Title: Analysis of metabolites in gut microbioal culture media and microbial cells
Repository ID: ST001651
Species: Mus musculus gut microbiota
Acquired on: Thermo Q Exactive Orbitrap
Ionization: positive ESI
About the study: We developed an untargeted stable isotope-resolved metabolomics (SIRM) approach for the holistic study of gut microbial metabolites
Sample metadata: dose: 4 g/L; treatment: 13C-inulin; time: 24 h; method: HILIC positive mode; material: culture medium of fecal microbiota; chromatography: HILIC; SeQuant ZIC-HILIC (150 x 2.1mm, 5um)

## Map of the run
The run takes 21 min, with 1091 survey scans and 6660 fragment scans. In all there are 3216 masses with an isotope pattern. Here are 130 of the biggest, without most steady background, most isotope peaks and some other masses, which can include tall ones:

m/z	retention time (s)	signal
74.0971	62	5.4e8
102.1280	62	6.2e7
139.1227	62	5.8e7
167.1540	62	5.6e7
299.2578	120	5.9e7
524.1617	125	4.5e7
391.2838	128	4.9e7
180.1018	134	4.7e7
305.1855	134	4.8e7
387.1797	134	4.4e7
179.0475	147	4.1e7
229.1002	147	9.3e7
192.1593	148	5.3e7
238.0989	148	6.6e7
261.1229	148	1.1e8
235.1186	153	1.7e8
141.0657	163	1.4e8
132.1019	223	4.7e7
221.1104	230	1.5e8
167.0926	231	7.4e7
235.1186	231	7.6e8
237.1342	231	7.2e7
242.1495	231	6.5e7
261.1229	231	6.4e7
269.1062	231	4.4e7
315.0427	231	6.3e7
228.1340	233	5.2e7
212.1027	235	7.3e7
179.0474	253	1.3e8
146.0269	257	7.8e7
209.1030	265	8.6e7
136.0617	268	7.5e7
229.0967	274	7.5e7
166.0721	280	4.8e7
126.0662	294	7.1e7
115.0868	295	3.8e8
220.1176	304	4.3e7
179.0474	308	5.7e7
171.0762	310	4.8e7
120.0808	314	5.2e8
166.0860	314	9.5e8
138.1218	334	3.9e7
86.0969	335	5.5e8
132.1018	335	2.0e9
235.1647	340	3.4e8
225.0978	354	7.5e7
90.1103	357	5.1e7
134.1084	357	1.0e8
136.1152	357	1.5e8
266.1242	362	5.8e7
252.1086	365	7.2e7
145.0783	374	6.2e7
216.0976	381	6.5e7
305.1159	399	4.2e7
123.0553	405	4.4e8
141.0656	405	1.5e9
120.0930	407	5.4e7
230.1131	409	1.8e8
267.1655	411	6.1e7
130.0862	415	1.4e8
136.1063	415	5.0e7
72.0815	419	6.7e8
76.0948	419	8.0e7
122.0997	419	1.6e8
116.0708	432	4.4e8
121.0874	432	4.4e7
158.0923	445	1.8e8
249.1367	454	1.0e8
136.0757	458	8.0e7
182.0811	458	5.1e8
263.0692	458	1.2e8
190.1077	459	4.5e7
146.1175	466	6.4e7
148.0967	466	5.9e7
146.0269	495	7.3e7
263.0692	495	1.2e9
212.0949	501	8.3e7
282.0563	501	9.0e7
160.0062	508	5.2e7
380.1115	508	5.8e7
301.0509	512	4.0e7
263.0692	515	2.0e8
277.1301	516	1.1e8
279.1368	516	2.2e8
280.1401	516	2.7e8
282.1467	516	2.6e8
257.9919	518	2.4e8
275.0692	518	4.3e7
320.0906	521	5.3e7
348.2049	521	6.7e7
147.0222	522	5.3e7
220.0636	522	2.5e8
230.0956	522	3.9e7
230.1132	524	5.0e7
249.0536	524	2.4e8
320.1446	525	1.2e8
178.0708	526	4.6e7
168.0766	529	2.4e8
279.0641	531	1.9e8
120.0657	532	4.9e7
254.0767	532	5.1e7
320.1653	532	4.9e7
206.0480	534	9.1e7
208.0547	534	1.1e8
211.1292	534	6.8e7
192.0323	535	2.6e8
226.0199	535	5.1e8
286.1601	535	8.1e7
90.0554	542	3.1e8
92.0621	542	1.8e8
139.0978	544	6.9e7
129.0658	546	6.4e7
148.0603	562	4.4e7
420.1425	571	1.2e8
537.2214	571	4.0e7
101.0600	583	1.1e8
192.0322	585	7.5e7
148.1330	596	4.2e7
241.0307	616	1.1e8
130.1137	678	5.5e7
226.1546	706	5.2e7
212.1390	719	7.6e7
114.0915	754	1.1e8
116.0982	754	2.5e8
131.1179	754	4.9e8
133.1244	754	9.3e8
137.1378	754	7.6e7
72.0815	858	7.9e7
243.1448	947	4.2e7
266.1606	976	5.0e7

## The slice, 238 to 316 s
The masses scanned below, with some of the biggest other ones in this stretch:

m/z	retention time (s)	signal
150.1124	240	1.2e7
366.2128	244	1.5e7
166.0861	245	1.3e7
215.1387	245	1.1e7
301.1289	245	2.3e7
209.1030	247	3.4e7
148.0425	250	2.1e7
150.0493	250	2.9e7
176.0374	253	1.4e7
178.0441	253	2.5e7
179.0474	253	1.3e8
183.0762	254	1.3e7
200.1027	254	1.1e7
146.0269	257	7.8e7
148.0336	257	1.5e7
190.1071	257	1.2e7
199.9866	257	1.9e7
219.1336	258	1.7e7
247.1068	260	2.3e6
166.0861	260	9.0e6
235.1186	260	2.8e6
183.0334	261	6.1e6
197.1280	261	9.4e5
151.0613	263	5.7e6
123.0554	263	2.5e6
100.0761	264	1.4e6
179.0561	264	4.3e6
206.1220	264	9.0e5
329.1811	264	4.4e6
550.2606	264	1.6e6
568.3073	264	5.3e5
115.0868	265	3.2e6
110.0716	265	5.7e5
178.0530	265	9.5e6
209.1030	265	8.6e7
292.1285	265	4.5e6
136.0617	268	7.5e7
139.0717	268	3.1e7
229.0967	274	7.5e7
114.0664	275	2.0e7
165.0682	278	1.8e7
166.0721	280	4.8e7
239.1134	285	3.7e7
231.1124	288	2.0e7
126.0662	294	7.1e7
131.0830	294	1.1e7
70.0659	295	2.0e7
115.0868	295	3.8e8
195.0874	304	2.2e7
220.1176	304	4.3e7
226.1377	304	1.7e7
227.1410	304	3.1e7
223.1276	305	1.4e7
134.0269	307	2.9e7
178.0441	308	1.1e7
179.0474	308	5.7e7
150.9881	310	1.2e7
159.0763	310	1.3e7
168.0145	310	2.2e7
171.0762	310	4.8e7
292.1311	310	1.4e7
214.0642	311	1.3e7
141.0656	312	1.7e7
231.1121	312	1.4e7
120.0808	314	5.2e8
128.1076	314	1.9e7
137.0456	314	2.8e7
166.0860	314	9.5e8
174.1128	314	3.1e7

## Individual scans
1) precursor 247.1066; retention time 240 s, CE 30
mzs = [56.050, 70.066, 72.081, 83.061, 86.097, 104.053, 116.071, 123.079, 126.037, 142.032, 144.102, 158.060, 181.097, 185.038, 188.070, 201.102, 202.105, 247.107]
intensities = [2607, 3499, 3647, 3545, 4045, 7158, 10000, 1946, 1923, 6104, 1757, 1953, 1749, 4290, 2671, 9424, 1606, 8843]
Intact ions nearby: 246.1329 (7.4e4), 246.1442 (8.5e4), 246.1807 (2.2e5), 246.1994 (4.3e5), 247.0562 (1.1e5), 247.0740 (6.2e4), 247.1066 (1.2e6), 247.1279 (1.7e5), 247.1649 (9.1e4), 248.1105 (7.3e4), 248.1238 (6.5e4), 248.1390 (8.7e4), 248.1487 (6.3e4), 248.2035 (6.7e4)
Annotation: Precursor loses CH2O2 to 201.102. Tentative composition C13H15N2O3+. Another ion of the same compound would help confirm this.

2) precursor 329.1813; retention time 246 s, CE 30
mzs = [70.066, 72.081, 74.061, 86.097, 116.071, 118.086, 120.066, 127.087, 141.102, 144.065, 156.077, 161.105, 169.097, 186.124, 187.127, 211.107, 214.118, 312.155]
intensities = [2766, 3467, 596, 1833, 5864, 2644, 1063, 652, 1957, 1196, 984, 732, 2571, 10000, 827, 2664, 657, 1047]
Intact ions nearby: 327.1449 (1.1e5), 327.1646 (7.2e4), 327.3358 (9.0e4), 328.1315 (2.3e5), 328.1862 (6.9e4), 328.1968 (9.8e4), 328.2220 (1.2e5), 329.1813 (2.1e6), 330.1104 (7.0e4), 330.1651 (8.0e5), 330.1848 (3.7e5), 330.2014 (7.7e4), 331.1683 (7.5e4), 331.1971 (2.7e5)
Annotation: Assigned product ions: 186.124 C8H16N3O2+, 116.071 C5H10NO2+, 72.081 C4H10N+, 70.066 C4H8N+. C14H25N4O5+; most likely C14H24N4O5 as [M+H]+. No structure assigned.
Ranked candidates for C14H24N4O5 [M+H]+: Asn-Val-Pro, CC(C)C(NC(=O)C(N)CC(N)=O)C(=O)N1CCCC1C(=O)O (54%) | other (46%)

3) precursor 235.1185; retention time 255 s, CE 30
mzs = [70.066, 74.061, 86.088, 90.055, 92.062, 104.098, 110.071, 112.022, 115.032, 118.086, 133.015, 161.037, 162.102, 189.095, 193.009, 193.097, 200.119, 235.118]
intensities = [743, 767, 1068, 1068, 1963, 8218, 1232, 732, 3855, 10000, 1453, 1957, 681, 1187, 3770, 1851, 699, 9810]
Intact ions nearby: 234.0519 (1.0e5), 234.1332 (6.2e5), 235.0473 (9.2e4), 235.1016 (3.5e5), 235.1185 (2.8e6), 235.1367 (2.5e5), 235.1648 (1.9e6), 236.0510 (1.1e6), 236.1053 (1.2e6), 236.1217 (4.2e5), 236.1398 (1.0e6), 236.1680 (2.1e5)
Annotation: Tentative composition C11H15N4O2+. This scan alone may not settle the call. The spectrum may be mixed.

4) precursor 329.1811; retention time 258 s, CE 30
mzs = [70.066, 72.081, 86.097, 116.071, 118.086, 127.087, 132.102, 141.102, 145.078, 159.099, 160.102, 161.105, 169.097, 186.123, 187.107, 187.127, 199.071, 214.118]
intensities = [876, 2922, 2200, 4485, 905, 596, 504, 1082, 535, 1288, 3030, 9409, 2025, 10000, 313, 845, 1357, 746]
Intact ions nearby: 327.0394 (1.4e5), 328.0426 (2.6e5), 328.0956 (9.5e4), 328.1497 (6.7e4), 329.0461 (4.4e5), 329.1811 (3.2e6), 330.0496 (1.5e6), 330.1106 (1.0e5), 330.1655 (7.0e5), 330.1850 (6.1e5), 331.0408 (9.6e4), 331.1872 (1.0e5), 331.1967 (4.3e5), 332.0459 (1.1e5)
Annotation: [M+H]+ of C14H24N4O5; a weak lead is Asn-Val-Pro, CC(C)C(NC(=O)C(N)CC(N)=O)C(=O)N1CCCC1C(=O)O or something close to it. Likely class: Carboxylic acids and derivatives. This scan alone may not settle the call.

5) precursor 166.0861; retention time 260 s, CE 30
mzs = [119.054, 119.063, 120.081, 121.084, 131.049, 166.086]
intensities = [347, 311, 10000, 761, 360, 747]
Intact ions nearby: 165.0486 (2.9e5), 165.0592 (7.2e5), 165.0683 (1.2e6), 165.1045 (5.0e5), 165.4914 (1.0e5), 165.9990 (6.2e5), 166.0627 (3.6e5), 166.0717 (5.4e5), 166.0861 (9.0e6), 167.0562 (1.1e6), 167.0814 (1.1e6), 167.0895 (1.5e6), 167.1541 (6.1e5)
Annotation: Tentative composition C9H12NO2+. May be an in-source fragment.

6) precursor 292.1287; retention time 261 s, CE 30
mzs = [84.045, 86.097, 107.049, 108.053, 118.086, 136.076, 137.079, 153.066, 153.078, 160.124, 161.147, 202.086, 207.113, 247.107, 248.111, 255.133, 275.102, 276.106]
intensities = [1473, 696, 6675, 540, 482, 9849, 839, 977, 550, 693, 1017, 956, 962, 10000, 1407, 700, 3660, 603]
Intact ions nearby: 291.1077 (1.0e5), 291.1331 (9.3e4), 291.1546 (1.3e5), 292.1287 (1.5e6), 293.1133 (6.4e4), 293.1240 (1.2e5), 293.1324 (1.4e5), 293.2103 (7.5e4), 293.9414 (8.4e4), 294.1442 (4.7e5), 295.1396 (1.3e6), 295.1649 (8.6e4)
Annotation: Peaks explained: 247.107 C13H15N2O3+, 136.076 C8H10NO+, 107.049 C7H7O+. C14H18N3O4+; most likely C14H17N3O4 as [M+H]+. No structure assigned.
Ranked candidates for C14H17N3O4 [M+H]+: NC(=O)CCC1NC(=O)C(Cc2ccc(O)cc2)NC1=O (in silico) (16%) | other (84%)

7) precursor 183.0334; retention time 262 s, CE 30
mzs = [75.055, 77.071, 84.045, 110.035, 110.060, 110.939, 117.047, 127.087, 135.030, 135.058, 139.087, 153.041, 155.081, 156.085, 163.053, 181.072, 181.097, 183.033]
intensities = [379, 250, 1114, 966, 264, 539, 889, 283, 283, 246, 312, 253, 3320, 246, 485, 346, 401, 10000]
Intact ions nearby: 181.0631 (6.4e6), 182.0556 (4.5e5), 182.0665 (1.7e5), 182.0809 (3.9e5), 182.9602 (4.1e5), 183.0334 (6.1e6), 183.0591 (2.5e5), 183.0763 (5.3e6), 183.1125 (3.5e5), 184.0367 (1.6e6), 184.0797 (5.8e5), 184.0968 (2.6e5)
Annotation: By mass alone: 135.030 C5H3N4O+, 110.060 C6H8NO+, 110.035 C4H4N3O+. No confident formula. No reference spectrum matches. The spectrum may be mixed.

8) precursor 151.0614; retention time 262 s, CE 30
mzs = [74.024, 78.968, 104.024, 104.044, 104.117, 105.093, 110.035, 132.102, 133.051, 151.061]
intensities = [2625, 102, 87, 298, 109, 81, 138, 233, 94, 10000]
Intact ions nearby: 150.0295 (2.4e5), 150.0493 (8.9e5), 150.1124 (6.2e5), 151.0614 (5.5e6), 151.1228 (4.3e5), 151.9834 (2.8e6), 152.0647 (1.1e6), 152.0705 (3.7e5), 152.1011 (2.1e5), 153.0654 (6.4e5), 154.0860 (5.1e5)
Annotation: [M+H]+ of C5H11NO2S; best candidate, uncertain: Methionine, CSCCC(N)C(=O)O. The selected precursor is its M+1 isotope peak.

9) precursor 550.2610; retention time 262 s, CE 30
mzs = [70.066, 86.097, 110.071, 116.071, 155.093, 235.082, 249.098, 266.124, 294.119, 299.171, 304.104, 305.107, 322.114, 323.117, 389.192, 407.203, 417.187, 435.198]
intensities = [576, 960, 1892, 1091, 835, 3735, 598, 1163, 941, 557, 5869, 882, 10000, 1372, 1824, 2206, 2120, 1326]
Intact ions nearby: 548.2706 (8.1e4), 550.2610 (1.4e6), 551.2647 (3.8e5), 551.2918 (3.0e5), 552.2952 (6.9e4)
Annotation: By mass alone: 155.093 C6H11N4O+, 116.071 C5H10NO2+, 110.071 C5H8N3+, 86.097 C5H12N+, 70.066 C4H8N+. No confident formula. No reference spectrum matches.

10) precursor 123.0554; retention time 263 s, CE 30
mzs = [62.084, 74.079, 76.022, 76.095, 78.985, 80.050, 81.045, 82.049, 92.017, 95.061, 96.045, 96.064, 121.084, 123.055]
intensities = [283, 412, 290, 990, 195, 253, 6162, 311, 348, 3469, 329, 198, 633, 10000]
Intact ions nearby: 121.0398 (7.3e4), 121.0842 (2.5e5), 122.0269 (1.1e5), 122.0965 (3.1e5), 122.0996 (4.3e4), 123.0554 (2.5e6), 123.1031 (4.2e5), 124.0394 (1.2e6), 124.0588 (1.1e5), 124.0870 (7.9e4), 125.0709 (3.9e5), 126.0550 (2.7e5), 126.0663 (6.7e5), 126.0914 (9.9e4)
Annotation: Precursor loses CO to 95.061, C2H2O to 81.045. Assigned ions: 96.045 C5H6NO+, 95.061 C5H7N2+, 81.045 C4H5N2+, 80.050 C5H6N+. C6H7N2O+; most likely C6H6N2O as [M+H]+. No structure assigned.

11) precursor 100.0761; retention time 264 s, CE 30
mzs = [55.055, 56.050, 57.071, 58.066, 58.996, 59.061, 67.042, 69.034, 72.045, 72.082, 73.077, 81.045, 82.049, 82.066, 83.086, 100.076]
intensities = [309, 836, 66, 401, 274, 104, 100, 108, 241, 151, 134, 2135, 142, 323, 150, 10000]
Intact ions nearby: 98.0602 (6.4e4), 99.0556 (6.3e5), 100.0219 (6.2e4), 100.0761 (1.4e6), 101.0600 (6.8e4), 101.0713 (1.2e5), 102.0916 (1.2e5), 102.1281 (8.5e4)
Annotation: Precursor loses H2O to 82.066, C2H4 to 72.045, C2H2O to 58.066, CH3NO to 55.055. Assigned product ions: 82.066 C5H8N+, 58.066 C3H8N+, 56.050 C3H6N+. C5H10NO+; most likely C5H9NO as [M+H]+. No structure assigned.

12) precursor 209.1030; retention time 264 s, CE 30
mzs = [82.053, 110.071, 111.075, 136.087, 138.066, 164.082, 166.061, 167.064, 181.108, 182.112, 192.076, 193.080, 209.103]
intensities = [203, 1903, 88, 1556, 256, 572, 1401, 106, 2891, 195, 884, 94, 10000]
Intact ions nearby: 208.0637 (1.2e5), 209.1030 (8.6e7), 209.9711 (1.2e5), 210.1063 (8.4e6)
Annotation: Fragments: 192.076 C9H10N3O2+, 181.108 C8H13N4O+, 166.061 C7H8N3O2+, 164.082 C8H10N3O+, 136.087 C7H10N3+, 110.071 C5H8N3+. Ion formula C9H13N4O2+; adduct and structure open. Likely class: Carboxylic acids and derivatives.

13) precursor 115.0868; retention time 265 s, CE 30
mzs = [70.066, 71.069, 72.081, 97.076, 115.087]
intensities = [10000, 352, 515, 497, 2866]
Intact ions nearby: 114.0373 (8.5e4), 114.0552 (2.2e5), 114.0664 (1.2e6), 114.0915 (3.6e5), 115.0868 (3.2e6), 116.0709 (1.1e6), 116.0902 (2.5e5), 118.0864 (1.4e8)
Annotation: Fragment formulas: 97.076 C5H9N2+, 72.081 C4H10N+, 70.066 C4H8N+. Ion formula C5H11N2O+; adduct and structure open.
Ranked candidates: 3-aminopiperidin-2-one, NC1CCCNC1=O as [M+H]+ (9%) | Ornithine, NCCCC(N)C(=O)O as [M+H-H2O]+ (5%) | prolinamide, NC(=O)C1CCCN1 as [M+H]+ (3%) | other (83%)

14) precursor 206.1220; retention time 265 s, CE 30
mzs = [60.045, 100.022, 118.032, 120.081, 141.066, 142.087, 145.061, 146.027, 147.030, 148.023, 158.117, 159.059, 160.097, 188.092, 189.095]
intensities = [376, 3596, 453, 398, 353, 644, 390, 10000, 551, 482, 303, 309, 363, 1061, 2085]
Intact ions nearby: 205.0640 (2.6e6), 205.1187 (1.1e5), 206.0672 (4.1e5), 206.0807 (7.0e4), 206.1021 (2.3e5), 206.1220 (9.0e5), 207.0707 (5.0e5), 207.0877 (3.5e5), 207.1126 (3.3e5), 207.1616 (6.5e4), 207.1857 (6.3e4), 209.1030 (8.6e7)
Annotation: Precursor loses NH3 to 189.095. No confident formula. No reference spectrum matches.

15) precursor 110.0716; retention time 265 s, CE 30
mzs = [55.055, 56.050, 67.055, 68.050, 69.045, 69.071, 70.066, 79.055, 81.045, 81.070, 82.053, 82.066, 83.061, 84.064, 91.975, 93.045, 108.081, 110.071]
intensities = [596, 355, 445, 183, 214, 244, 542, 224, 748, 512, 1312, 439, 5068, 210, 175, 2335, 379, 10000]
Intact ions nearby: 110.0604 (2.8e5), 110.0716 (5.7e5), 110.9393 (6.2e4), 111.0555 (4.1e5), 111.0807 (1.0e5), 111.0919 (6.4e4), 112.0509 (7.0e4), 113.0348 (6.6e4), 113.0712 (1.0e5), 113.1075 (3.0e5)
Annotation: Assigned product ions: 93.045 C5H5N2+, 83.061 C4H7N2+. Ion formula C5H8N3+; adduct and structure open. May be an in-source fragment.

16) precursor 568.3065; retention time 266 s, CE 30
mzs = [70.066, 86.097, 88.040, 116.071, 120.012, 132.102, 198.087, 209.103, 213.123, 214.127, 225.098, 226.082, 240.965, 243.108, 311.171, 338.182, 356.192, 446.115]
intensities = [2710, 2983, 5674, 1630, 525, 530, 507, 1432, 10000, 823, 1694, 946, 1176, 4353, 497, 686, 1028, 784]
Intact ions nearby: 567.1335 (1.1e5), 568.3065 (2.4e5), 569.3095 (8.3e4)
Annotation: Assigned product ions: 213.123 C10H17N2O3+, 88.040 C3H6NO2+, 86.097 C5H12N+. [M+H]+ of C25H41N7O8; a weak lead is CCC(C)C(NC(=O)C(CC(N)=O)NC(=O)C(N)CCC(N)=O)C(=O)N1CCCC1C(=O)N1CCCC1C(=O)O or something close to it.
Ranked candidates for C25H41N7O8 [M+H]+: CCC(C)C(NC(=O)C(CC(N)=O)NC(=O)C(N)CCC(N)=O)C(=O)N1CCCC1C(=O)N1CCCC1C(=O)O (32%) | CC(C)CC(NC(=O)C(CC(N)=O)NC(=O)C(N)CCC(N)=O)C(=O)N1CCCC1C(=O)N1CCCC1C(=O)O (in silico) (4%) | other (64%)

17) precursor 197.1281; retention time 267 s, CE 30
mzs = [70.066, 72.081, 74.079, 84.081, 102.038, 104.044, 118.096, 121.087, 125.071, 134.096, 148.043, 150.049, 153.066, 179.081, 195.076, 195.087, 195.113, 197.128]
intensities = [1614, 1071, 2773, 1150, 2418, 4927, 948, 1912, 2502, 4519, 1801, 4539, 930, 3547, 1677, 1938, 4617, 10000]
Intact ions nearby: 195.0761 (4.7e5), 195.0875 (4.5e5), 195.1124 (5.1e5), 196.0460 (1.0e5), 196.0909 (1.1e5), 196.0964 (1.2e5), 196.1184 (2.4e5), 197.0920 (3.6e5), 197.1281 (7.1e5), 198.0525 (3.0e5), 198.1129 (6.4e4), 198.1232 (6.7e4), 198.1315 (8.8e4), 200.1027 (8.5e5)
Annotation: Tentative composition C10H17N2O2+. May be an in-source fragment.

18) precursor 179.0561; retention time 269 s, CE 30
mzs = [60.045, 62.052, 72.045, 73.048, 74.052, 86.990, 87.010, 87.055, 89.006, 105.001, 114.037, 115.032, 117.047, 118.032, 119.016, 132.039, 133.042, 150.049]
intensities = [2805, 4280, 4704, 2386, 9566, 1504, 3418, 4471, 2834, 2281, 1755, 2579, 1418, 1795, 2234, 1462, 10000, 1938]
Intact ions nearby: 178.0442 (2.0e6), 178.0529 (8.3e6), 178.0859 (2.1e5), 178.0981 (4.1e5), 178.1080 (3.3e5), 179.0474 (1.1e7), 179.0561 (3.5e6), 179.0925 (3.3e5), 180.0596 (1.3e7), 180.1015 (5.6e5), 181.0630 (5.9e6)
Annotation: By mass alone: 87.055 C3H7N2O+, 72.045 C3H6NO+. No confident formula. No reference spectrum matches. The spectrum may be mixed.

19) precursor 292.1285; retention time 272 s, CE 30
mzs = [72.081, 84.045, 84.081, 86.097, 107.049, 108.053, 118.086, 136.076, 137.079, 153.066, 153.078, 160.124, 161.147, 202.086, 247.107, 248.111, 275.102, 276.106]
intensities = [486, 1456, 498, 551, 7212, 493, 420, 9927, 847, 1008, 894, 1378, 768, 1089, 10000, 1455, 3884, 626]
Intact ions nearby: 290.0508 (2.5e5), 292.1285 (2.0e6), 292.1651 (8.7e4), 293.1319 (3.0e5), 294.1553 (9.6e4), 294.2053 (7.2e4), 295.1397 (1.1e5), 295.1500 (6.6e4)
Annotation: Peaks explained: 247.107 C13H15N2O3+, 136.076 C8H10NO+. Ion formula C14H18N3O4+; adduct and structure open.
Ranked candidates for C14H17N3O4 [M+H]+: NC(=O)CCC1NC(=O)C(Cc2ccc(O)cc2)NC1=O (in silico) (12%) | other (88%)

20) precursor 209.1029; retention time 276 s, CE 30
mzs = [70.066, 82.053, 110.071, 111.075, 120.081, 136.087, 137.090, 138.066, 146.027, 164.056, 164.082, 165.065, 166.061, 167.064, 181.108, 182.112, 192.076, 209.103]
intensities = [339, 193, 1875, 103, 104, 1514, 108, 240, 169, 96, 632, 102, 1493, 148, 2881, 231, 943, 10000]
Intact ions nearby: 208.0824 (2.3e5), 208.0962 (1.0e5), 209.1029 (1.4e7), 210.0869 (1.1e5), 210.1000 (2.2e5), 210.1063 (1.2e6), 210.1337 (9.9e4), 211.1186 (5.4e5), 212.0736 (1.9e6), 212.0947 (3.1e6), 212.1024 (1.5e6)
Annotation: Fragments: 181.108 C8H13N4O+, 110.071 C5H8N3+. Ion formula C9H13N4O2+; adduct and structure open. Likely class: Carboxylic acids and derivatives.

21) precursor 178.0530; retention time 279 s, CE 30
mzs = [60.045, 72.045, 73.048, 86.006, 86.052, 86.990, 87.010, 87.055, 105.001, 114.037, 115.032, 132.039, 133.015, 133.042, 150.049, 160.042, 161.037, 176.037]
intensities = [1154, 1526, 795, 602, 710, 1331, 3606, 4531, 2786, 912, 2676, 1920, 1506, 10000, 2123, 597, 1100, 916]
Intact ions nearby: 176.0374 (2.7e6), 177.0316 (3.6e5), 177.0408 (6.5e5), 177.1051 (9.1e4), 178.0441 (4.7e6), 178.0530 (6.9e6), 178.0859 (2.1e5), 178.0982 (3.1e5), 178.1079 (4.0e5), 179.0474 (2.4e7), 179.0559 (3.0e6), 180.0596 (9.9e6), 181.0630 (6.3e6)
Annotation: Precursor loses C3H9NO2 to 86.990. By mass alone: 72.045 C3H6NO+. No confident formula. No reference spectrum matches.

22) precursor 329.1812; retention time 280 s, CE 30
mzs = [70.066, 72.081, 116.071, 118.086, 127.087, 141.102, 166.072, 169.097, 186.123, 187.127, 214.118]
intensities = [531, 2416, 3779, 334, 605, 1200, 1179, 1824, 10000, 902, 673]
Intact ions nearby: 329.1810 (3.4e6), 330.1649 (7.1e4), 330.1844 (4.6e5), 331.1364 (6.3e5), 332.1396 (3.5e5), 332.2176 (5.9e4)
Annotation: Fragment formulas: 186.123 C8H16N3O2+, 116.071 C5H10NO2+. [M+H]+ of C14H24N4O5; a weak lead is Asn-Val-Pro, CC(C)C(NC(=O)C(N)CC(N)=O)C(=O)N1CCCC1C(=O)O or something close to it. Likely class: Carboxylic acids and derivatives.

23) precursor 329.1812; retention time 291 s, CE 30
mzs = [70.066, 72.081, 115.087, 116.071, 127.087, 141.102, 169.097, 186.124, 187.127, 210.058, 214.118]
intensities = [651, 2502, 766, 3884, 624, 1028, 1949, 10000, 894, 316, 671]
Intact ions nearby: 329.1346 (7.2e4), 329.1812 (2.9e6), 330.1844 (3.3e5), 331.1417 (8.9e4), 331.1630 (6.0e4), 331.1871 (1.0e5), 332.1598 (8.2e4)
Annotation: Assigned product ions: 186.124 C8H16N3O2+, 169.097 C8H13N2O2+, 141.102 C7H13N2O+, 116.071 C5H10NO2+, 115.087 C5H11N2O+, 72.081 C4H10N+. [M+H]+ of C14H24N4O5; a weak lead is Asn-Val-Pro, CC(C)C(NC(=O)C(N)CC(N)=O)C(=O)N1CCCC1C(=O)O or something close to it. Likely class: Carboxylic acids and derivatives.

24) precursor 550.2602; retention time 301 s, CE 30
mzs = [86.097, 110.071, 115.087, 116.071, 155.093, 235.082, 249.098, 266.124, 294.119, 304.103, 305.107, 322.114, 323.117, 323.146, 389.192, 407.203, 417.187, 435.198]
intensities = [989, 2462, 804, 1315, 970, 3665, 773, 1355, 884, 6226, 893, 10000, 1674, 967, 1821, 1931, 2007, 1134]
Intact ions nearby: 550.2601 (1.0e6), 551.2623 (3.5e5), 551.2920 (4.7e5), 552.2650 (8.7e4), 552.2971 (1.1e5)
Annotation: By mass alone: 155.093 C6H11N4O+, 116.071 C5H10NO2+, 115.087 C5H11N2O+, 110.071 C5H8N3+, 86.097 C5H12N+. No confident formula. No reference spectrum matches.

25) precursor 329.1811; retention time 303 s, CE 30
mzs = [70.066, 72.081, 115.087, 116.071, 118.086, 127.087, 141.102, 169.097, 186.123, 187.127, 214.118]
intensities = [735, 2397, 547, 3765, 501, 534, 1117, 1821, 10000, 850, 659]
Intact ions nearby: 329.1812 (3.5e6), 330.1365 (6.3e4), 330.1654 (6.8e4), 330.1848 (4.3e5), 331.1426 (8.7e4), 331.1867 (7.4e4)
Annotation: Assigned ions: 186.123 C8H16N3O2+, 169.097 C8H13N2O2+, 141.102 C7H13N2O+, 116.071 C5H10NO2+, 72.081 C4H10N+, 70.066 C4H8N+. [M+H]+ of C14H24N4O5; a weak lead is Asn-Val-Pro, CC(C)C(NC(=O)C(N)CC(N)=O)C(=O)N1CCCC1C(=O)O or something close to it.

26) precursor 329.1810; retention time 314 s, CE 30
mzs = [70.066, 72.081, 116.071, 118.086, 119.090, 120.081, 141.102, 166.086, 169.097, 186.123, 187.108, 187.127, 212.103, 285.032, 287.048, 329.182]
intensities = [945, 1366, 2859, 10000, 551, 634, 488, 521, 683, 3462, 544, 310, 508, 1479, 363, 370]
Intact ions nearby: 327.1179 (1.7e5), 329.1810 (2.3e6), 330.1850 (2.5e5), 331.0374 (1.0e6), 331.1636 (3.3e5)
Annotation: [M+H]+ of C14H24N4O5; a weak lead is Asn-Val-Pro, CC(C)C(NC(=O)C(N)CC(N)=O)C(=O)N1CCCC1C(=O)O or something close to it. Likely class: Carboxylic acids and derivatives. This scan alone may not settle the call.

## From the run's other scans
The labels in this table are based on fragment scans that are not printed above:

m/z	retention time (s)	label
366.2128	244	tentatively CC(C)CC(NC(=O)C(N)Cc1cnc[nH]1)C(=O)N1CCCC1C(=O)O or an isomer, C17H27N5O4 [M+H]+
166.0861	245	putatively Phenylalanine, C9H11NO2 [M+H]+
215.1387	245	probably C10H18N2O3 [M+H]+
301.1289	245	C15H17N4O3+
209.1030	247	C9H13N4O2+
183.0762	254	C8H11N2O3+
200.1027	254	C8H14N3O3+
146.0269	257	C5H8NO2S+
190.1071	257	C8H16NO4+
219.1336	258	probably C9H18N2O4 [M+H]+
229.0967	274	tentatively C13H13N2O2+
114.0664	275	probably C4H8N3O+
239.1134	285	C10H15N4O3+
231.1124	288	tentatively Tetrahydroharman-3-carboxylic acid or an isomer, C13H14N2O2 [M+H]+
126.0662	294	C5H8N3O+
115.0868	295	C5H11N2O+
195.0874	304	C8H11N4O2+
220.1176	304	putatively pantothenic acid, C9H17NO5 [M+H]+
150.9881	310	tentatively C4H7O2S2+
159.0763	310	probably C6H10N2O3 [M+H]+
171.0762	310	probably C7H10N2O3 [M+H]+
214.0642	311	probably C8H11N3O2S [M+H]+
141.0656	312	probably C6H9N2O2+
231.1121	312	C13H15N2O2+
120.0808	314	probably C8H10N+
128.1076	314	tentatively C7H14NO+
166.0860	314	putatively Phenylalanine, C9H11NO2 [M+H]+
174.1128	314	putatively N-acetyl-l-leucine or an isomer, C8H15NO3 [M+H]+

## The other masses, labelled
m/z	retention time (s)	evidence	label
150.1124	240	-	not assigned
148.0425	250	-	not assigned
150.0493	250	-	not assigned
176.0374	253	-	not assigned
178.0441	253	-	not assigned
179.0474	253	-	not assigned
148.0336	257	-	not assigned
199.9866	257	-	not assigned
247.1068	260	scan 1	tentatively C13H15N2O3+
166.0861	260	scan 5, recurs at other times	tentatively C9H12NO2+ (perhaps background, or a peak's tail)
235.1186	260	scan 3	tentatively C11H15N4O2+ (the spectrum may be mixed)
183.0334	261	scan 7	not assigned
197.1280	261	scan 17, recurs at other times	tentatively C10H17N2O2+ (perhaps background, or a peak's tail)
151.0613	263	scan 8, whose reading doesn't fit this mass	not assigned
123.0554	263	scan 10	probably C6H6N2O [M+H]+
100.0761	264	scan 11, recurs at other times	probably C5H9NO [M+H]+ (perhaps background, or a peak's tail)
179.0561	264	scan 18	not assigned
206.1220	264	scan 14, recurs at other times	not assigned (perhaps background, or a peak's tail)
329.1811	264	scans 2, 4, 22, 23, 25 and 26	tentatively Asn-Val-Pro or an isomer, C14H24N4O5 [M+H]+
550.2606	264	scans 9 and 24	not assigned
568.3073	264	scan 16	tentatively CCC(C)C(NC(=O)C(CC(N)=O)NC(=O)C(N)CCC(N)=O)C(=O)N1CCCC1C(=O)N1CCCC1C(=O)O or an isomer, C25H41N7O8 [M+H]+
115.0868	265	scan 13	C5H11N2O+
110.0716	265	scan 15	C5H8N3+
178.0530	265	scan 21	not assigned
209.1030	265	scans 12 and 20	C9H13N4O2+
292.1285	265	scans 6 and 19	probably C14H17N3O4 [M+H]+
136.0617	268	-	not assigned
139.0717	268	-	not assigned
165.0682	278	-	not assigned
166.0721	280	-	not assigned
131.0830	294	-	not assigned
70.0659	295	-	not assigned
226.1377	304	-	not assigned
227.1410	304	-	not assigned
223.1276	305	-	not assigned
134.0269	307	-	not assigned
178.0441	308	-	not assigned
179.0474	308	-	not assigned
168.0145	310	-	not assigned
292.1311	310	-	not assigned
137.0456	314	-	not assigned